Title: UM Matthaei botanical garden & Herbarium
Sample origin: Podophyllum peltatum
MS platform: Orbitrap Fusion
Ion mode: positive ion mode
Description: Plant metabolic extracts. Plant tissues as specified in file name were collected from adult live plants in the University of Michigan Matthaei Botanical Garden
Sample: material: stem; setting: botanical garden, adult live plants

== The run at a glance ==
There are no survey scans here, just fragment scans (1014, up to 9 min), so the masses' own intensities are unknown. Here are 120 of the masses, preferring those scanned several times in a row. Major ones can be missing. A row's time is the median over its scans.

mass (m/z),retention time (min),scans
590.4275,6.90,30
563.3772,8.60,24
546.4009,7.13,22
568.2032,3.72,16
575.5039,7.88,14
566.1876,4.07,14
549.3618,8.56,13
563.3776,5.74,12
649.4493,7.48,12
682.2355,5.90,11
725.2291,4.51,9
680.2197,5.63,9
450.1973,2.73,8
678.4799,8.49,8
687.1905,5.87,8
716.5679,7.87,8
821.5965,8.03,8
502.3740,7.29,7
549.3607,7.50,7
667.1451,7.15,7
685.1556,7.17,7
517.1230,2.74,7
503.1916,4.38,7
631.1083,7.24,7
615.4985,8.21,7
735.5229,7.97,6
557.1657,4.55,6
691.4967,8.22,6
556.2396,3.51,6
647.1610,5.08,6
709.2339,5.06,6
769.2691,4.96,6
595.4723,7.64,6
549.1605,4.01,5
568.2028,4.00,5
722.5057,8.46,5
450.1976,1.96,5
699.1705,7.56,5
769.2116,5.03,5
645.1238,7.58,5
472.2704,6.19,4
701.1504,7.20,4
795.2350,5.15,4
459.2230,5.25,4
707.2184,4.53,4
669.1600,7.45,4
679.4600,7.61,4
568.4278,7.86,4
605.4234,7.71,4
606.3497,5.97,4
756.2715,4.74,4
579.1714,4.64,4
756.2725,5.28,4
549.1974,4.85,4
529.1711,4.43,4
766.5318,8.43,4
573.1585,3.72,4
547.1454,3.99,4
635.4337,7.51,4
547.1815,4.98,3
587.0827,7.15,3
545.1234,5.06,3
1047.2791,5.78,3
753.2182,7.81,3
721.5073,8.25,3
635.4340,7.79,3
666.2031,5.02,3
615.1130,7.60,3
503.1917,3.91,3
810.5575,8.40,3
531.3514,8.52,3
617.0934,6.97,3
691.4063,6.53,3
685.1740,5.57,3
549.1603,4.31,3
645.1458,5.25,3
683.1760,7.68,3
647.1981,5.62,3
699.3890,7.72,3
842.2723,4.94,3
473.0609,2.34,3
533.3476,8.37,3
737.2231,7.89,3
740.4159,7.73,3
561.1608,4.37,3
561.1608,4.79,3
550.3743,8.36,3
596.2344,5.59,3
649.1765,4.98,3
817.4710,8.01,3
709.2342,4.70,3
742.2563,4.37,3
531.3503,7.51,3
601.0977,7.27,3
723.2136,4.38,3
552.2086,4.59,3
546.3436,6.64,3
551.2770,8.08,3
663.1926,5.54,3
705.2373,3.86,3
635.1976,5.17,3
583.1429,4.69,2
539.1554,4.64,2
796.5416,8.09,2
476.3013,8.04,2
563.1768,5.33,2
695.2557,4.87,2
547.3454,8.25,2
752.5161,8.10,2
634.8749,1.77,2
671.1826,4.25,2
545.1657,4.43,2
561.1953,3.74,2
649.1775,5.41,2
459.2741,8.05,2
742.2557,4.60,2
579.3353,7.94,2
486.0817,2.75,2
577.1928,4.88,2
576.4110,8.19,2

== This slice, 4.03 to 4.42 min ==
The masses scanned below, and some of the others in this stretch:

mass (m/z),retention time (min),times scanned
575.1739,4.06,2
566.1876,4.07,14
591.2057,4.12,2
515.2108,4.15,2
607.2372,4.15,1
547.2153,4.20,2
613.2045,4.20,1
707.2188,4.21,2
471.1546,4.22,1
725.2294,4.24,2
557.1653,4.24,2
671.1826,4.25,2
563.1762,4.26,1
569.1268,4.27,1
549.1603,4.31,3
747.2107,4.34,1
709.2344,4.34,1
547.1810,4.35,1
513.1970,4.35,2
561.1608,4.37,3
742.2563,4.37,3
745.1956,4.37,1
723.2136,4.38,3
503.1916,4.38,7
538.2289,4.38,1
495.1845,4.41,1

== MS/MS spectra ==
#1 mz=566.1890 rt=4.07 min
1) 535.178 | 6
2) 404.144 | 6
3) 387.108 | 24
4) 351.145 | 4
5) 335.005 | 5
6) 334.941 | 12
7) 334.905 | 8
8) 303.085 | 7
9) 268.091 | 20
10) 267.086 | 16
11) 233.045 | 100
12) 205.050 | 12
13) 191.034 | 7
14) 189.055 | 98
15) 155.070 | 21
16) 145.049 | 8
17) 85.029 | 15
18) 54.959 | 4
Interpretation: Likely formula C26H28O13 ([M+NH4]+, ion C26H32NO13+). Confidence 0.96.
Annotated peaks: 85.029: C4H5O2+ | 145.049: C6H9O4+ | 155.070: C8H11O3+ | 189.055: C11H9O3+ | 191.034: C10H7O4+ | 205.050: C11H9O4+ | 233.045: C12H9O5+ | 267.086: C13H15O6+ | 351.145: C18H23O7+ | 387.108: C20H19O8+ loss of C6H13NO5

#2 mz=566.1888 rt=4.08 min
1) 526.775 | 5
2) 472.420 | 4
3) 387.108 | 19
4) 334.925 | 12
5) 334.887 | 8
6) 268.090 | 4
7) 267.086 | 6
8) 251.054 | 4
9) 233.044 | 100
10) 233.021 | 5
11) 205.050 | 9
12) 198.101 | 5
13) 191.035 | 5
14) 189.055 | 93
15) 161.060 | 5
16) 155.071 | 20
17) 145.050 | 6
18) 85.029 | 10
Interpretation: Likely formula C26H28O13 ([M+NH4]+, ion C26H32NO13+). Confidence 0.96.
Annotated peaks: 85.029: C4H5O2+ | 145.050: C6H9O4+ | 155.071: C8H11O3+ | 161.060: C10H9O2+ | 189.055: C11H9O3+ | 191.035: C10H7O4+ | 205.050: C11H9O4+ | 233.044: C12H9O5+ | 267.086: C13H15O6+ | 387.108: C20H19O8+ loss of C6H13NO5

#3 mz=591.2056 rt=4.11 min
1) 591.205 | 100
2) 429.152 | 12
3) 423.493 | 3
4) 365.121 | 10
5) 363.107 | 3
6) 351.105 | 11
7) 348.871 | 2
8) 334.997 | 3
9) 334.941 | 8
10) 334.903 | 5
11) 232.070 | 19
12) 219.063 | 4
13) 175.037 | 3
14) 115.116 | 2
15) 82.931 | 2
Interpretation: [M+Na]+ of C27H36O13; a weak lead is Citrusin B, COc1cc(C(O)C(CO)Oc2c(OC)cc(C=CCO)cc2OC)ccc1OC1OC(CO)C(O)C(O)C1O or something close to it. Confidence 0.57. Class: Lignan glycosides.
Annotated peaks: 175.037: C8H8NaO3+ | 219.063: C10H12NaO4+ | 232.070: C11H13NaO4+• | 351.105: C15H20NaO8+ | 365.121: C16H22NaO8+ | 429.152: C21H26NaO8+ loss of C6H10O5 | 591.205: C27H36NaO13+ (precursor)

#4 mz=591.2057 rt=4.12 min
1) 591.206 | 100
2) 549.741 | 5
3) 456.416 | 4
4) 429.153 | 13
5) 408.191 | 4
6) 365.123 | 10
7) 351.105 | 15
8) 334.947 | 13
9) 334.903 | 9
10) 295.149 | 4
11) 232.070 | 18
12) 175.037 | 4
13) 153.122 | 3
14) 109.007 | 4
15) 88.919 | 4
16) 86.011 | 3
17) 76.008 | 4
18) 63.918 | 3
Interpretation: Ion formula C27H36NaO13+; adduct and structure open. Confidence 0.94.
Annotated peaks: 175.037: C8H8NaO3+ | 232.070: C11H13NaO4+• | 295.149: C23H19+ | 351.105: C15H20NaO8+ | 408.191: C23H29NaO5+• | 429.153: C21H26NaO8+ loss of C6H10O5 | 591.206: C27H36NaO13+ (precursor)

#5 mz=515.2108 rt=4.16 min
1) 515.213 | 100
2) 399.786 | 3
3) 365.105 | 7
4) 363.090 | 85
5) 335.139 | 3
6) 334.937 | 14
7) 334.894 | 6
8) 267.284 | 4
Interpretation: Ion formula probably C22H36NaO12+. Confidence 0.84.
Annotated peaks: 363.090: C12H20NaO11+ loss of C10H16O | 365.105: C12H22NaO11+ loss of C10H14O | 515.213: C22H36NaO12+ (precursor)

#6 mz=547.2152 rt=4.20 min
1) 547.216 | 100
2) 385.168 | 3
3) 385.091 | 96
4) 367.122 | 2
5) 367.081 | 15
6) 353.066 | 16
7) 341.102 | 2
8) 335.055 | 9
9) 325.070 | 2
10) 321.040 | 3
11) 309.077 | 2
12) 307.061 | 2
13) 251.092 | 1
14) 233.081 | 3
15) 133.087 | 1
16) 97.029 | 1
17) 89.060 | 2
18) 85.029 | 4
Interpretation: Ion formula probably C26H36NaO11+. This scan alone may not settle the call. Confidence 0.79.
Annotated peaks: 385.091: C18H18NaO8+ loss of C8H18O3 | 547.216: C26H36NaO11+ (precursor)

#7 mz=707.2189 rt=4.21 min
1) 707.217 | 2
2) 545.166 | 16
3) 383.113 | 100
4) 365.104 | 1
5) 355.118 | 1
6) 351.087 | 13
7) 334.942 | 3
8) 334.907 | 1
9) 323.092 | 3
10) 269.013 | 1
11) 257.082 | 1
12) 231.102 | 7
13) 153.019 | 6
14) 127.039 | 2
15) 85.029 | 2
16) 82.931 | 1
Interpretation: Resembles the [M+H-H2O]+ spectrum of Sibiricose A6 (COc1cc(C=CC(=O)OC2C(O)C(CO)OC2(CO)OC2OC(CO)C(O)C(O)C2O)cc(OC)c1O, m/z 531.1708); the precursor differs by +C10H8O3. Ion formula C33H39O17+. Treat the relationship as a lead only.
Annotated peaks: 85.029: C4H5O2+ | 127.039: C6H7O3+ | 257.082: C15H13O4+ | 323.092: C19H15O5+ | 351.087: C20H15O6+ | 355.118: C20H19O6+ | 383.113: C21H19O7+ | 545.166: C27H29O12+ loss of C6H10O5 | 707.217: C33H39O17+ (precursor)

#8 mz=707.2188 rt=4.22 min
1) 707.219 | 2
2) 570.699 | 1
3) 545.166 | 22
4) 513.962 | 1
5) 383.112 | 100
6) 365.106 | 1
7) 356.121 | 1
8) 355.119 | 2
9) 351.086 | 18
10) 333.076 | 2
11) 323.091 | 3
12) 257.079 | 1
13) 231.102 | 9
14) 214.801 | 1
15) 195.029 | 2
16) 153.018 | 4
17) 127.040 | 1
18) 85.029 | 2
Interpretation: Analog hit: Sibiricose A6 | COc1cc(C=CC(=O)OC2C(O)C(CO)OC2(CO)OC2OC(CO)C(O)C(O)C2O)cc(OC)c1O | [M+H-H2O]+ | delta +176.0473 | +C10H8O3. Ion formula C33H39O17+. The formula is firmer than the structure.
Annotated peaks: 85.029: C4H5O2+ | 127.040: C6H7O3+ | 323.091: C19H15O5+ | 351.086: C20H15O6+ | 355.119: C20H19O6+ | 383.112: C21H19O7+ | 545.166: C27H29O12+ loss of C6H10O5 | 707.219: C33H39O17+ (precursor)

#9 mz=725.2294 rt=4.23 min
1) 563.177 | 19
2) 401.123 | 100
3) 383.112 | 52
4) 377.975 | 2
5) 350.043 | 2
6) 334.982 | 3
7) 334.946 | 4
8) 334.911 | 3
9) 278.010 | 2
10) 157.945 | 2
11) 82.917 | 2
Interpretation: Likely formula C33H40O18 ([M+H]+, ion C33H41O18+). Confidence 0.91.
Annotated peaks: 383.112: C21H19O7+ | 401.123: C21H21O8+ | 563.177: C27H31O13+ loss of C6H10O5

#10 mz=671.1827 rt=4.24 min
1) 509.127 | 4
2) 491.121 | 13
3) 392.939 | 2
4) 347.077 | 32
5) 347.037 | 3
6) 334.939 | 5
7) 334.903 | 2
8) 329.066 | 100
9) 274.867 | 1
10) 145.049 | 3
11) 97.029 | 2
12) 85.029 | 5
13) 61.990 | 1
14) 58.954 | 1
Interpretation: Likely formula C29H34O18 ([M+H]+, ion C29H35O18+). Confidence 0.97.
Annotated peaks: 85.029: C4H5O2+ | 329.066: C17H13O7+ | 347.077: C17H15O8+ | 491.121: C23H23O12+ loss of C6H12O6

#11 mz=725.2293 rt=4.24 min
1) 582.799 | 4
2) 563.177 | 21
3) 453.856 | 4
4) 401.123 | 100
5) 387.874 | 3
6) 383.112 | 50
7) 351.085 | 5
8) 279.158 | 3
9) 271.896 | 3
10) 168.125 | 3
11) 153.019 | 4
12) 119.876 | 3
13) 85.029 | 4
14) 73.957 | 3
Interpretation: Likely formula C33H40O18 ([M+H]+, ion C33H41O18+). Confidence 0.90.
Annotated peaks: 153.019: C7H5O4+ | 351.085: C20H15O6+ | 383.112: C21H19O7+ | 401.123: C21H21O8+ | 563.177: C27H31O13+ loss of C6H10O5

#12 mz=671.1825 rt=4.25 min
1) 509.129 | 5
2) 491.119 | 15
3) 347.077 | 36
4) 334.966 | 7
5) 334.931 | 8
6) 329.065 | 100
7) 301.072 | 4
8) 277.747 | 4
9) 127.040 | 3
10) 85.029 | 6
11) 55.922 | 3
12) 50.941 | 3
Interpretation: Likely formula C29H34O18 ([M+H]+, ion C29H35O18+). Confidence 0.96.
Annotated peaks: 85.029: C4H5O2+ | 301.072: C16H13O6+ | 329.065: C17H13O7+ | 347.077: C17H15O8+ | 491.119: C23H23O12+ loss of C6H12O6 | 509.129: C23H25O13+ loss of C6H10O5

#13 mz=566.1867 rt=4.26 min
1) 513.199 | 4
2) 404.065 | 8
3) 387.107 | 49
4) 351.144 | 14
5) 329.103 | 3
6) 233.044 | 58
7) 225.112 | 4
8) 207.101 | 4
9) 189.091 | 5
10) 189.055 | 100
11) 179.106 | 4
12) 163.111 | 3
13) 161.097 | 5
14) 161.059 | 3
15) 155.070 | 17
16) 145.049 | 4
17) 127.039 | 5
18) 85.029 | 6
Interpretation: Likely formula C26H28O13 ([M+NH4]+, ion C26H32NO13+). Confidence 0.96.
Annotated peaks: 85.029: C4H5O2+ | 127.039: C6H7O3+ | 155.070: C8H11O3+ | 161.097: C11H13O+ | 189.055: C11H9O3+ | 189.091: C12H13O2+ | 233.044: C12H9O5+ | 351.144: C18H23O7+ | 387.107: C20H19O8+ loss of C6H13NO5

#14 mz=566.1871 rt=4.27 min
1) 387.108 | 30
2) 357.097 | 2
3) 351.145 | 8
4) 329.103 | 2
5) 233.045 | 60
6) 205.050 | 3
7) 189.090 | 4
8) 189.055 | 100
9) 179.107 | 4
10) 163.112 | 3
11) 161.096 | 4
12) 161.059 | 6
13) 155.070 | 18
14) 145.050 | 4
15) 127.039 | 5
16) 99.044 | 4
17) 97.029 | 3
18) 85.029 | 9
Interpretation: Likely formula C26H28O13 ([M+NH4]+, ion C26H32NO13+). Confidence 0.98.
Annotated peaks: 85.029: C4H5O2+ | 127.039: C6H7O3+ | 155.070: C8H11O3+ | 161.059: C10H9O2+ | 161.096: C11H13O+ | 189.055: C11H9O3+ | 189.090: C12H13O2+ | 233.045: C12H9O5+ | 351.145: C18H23O7+ | 387.108: C20H19O8+ loss of C6H13NO5

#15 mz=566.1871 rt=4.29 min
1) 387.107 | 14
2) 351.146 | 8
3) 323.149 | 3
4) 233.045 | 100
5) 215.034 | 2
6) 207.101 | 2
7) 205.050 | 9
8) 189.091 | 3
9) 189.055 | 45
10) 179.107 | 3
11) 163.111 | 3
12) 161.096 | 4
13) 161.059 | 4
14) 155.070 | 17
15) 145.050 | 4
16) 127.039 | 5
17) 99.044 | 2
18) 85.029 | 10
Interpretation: Likely formula C26H28O13 ([M+NH4]+, ion C26H32NO13+). Confidence 0.98.
Annotated peaks: 85.029: C4H5O2+ | 127.039: C6H7O3+ | 155.070: C8H11O3+ | 161.096: C11H13O+ | 189.055: C11H9O3+ | 205.050: C11H9O4+ | 233.045: C12H9O5+ | 351.146: C18H23O7+ | 387.107: C20H19O8+ loss of C6H13NO5

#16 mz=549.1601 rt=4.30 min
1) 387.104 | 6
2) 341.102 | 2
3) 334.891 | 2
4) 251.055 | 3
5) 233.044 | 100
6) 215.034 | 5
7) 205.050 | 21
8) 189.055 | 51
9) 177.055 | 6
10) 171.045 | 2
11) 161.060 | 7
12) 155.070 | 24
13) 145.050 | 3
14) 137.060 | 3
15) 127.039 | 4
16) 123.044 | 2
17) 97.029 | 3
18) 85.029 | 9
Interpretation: Likely formula C26H28O13 ([M+H]+, ion C26H29O13+). Confidence 0.91.
Annotated peaks: 85.029: C4H5O2+ | 155.070: C8H11O3+ | 161.060: C10H9O2+ | 177.055: C10H9O3+ | 189.055: C11H9O3+ | 205.050: C11H9O4+ | 215.034: C12H7O4+ | 233.044: C12H9O5+

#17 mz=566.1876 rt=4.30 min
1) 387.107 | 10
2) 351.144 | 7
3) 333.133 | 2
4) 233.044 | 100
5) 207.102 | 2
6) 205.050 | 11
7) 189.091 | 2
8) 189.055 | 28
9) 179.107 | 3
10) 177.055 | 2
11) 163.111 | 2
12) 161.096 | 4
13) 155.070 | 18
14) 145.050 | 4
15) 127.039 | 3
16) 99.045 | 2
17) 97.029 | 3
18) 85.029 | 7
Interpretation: Likely formula C26H28O13 ([M+NH4]+, ion C26H32NO13+). Confidence 0.97.
Annotated peaks: 85.029: C4H5O2+ | 155.070: C8H11O3+ | 189.055: C11H9O3+ | 205.050: C11H9O4+ | 233.044: C12H9O5+ | 351.144: C18H23O7+ | 387.107: C20H19O8+ loss of C6H13NO5

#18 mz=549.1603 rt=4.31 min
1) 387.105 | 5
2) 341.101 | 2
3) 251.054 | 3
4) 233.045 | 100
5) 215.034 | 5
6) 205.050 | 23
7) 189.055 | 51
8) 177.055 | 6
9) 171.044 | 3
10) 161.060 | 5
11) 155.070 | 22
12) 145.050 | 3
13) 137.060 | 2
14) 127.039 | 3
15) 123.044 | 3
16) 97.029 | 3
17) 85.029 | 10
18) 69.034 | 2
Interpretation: Likely formula C26H28O13 ([M+H]+, ion C26H29O13+). Confidence 0.91.
Annotated peaks: 85.029: C4H5O2+ | 155.070: C8H11O3+ | 161.060: C10H9O2+ | 177.055: C10H9O3+ | 189.055: C11H9O3+ | 205.050: C11H9O4+ | 215.034: C12H7O4+ | 233.045: C12H9O5+

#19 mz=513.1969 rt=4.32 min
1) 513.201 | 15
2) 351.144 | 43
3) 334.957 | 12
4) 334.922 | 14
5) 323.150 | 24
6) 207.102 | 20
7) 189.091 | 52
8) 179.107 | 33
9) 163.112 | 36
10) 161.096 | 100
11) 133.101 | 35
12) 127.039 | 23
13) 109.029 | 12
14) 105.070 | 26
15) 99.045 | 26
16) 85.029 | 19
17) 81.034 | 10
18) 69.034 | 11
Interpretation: Ion formula probably C24H33O12+. Confidence 0.81.
Annotated peaks: 69.034: C4H5O+ | 81.034: C5H5O+ | 85.029: C4H5O2+ | 99.045: C5H7O2+ | 105.070: C8H9+ | 109.029: C6H5O2+ | 127.039: C6H7O3+ | 133.101: C10H13+ | 161.096: C11H13O+ | 163.112: C11H15O+ | 179.107: C11H15O2+ | 189.091: C12H13O2+ | 207.102: C12H15O3+ | 323.150: C17H23O6+ loss of C7H10O6 | 351.144: C18H23O7+ loss of C6H10O5 | 513.201: C24H33O12+ (precursor)

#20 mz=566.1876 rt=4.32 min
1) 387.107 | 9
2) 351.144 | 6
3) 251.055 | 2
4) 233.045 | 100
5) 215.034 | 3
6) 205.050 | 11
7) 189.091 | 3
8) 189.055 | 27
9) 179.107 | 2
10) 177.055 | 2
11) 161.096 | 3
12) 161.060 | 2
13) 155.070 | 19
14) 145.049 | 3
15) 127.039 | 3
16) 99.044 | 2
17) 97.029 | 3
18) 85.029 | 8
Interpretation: Likely formula C26H28O13 ([M+NH4]+, ion C26H32NO13+). Confidence 0.97.
Annotated peaks: 85.029: C4H5O2+ | 155.070: C8H11O3+ | 189.055: C11H9O3+ | 205.050: C11H9O4+ | 233.045: C12H9O5+ | 351.144: C18H23O7+ | 387.107: C20H19O8+ loss of C6H13NO5

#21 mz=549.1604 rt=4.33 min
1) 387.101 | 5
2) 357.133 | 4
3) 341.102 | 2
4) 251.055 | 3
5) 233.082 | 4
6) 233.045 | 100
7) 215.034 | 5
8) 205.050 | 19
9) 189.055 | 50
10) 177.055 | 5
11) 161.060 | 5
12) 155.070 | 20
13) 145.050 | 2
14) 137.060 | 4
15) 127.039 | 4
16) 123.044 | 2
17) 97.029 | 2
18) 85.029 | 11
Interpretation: Likely formula C26H28O13 ([M+H]+, ion C26H29O13+). Confidence 0.91.
Annotated peaks: 85.029: C4H5O2+ | 137.060: C8H9O2+ | 155.070: C8H11O3+ | 161.060: C10H9O2+ | 177.055: C10H9O3+ | 189.055: C11H9O3+ | 205.050: C11H9O4+ | 215.034: C12H7O4+ | 233.045: C12H9O5+

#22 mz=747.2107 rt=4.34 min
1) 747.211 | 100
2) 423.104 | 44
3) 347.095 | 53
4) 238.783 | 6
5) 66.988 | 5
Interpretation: Ion formula C33H40NaO18+; adduct and structure open. Confidence 0.98.
Annotated peaks: 347.095: C12H20NaO10+ | 423.104: C21H20NaO8+ | 747.211: C33H40NaO18+ (precursor)

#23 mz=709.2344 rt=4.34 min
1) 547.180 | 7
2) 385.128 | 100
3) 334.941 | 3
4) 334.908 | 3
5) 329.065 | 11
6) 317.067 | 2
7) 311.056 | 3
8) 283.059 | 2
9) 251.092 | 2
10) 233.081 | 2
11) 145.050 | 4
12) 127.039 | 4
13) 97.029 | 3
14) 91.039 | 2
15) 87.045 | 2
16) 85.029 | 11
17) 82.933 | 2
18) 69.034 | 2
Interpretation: Likely formula C33H40O17 ([M+H]+, ion C33H41O17+). Confidence 0.95.
Annotated peaks: 85.029: C4H5O2+ | 127.039: C6H7O3+ | 145.050: C6H9O4+ | 329.065: C17H13O7+ | 385.128: C21H21O7+ | 547.180: C27H31O12+ loss of C6H10O5

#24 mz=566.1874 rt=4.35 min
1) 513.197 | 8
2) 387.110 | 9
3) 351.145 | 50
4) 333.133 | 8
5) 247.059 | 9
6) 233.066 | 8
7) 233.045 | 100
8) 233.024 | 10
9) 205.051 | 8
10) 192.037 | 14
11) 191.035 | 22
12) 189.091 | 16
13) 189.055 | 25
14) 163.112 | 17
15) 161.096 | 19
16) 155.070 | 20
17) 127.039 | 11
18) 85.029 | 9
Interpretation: Ion formula probably C26H32NO13+. Confidence 0.63.
Annotated peaks: 85.029: C4H5O2+ | 127.039: C6H7O3+ | 155.070: C8H11O3+ | 161.096: C11H13O+ | 163.112: C11H15O+ | 189.055: C11H9O3+ | 189.091: C12H13O2+ | 191.035: C10H7O4+ | 205.051: C11H9O4+ | 233.045: C12H9O5+ | 233.066: C9H13O7+ | 333.133: C18H21O6+ | 351.145: C18H23O7+
Candidates for C26H28O13 [M+NH4]+, with the chance of each: COc1cc(C2Oc3c(ccc4ccc(=O)oc34)OC2CO)cc(OC)c1OC1OC(CO)C(O)C(O)C1O (0.20) | not listed (0.80)

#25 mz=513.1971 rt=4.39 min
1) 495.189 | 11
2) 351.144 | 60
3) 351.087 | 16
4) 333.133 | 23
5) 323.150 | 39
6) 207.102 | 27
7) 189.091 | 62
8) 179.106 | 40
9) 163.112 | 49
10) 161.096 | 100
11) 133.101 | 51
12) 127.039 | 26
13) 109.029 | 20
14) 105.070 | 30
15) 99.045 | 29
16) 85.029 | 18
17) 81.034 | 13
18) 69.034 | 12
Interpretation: Ion formula probably C24H33O12+. Confidence 0.81.
Annotated peaks: 69.034: C4H5O+ | 81.034: C5H5O+ | 85.029: C4H5O2+ | 99.045: C5H7O2+ | 105.070: C8H9+ | 109.029: C6H5O2+ | 127.039: C6H7O3+ | 133.101: C10H13+ | 161.096: C11H13O+ | 163.112: C11H15O+ | 179.106: C11H15O2+ | 189.091: C12H13O2+ | 207.102: C12H15O3+ | 323.150: C17H23O6+ loss of C7H10O6 | 333.133: C18H21O6+ loss of C6H12O6 | 351.144: C18H23O7+ loss of C6H10O5 | 495.189: C24H31O11+ loss of H2O

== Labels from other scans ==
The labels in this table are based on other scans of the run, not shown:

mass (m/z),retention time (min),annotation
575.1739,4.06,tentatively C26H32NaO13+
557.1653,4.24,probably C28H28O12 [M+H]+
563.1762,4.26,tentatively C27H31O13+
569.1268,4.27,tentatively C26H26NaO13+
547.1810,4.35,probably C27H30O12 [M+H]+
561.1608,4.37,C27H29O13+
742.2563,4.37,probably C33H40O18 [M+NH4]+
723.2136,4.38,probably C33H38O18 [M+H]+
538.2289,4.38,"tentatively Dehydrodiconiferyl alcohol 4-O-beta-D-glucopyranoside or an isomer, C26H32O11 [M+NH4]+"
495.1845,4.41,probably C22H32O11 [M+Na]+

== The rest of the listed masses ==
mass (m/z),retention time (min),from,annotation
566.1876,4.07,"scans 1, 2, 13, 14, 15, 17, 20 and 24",probably C26H28O13 [M+NH4]+
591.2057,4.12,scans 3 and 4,"tentatively Citrusin B or an isomer, C27H36O13 [M+Na]+"
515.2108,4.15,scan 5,tentatively C22H36NaO12+
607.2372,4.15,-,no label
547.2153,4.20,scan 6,tentatively C26H36NaO11+
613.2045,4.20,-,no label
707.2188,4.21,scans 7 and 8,C33H39O17+
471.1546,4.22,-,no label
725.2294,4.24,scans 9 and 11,probably C33H40O18 [M+H]+
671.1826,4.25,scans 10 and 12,probably C29H34O18 [M+H]+
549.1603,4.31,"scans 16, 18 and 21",probably C26H28O13 [M+H]+
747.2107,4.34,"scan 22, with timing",probably [M+Na]+ of the molecule that gives 742.2563 (C33H40O18)
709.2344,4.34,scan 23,probably C33H40O17 [M+H]+
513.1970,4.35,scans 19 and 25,tentatively C24H33O12+
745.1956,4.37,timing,probably [M+Na]+ of the molecule that gives 723.2136 (C33H38O18)
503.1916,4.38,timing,probably [M+H-H2O]+ of the molecule that gives 538.2289 (C26H32O11)

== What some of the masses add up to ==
- At 4.37 min, 2 masses probably come from one molecule, C33H40O18: 742.2563 [M+NH4]+ and 747.2107 [M+Na]+.
- At 4.38 min, 2 masses probably come from one molecule, C33H38O18: 723.2136 [M+H]+ and 745.1956 [M+Na]+.
- At 4.38 min, 2 masses probably come from one molecule, tentatively Dehydrodiconiferyl alcohol 4-O-beta-D-glucopyranoside or an isomer (C26H32O11): 538.2289 [M+NH4]+ and 503.1916 [M+H-H2O]+.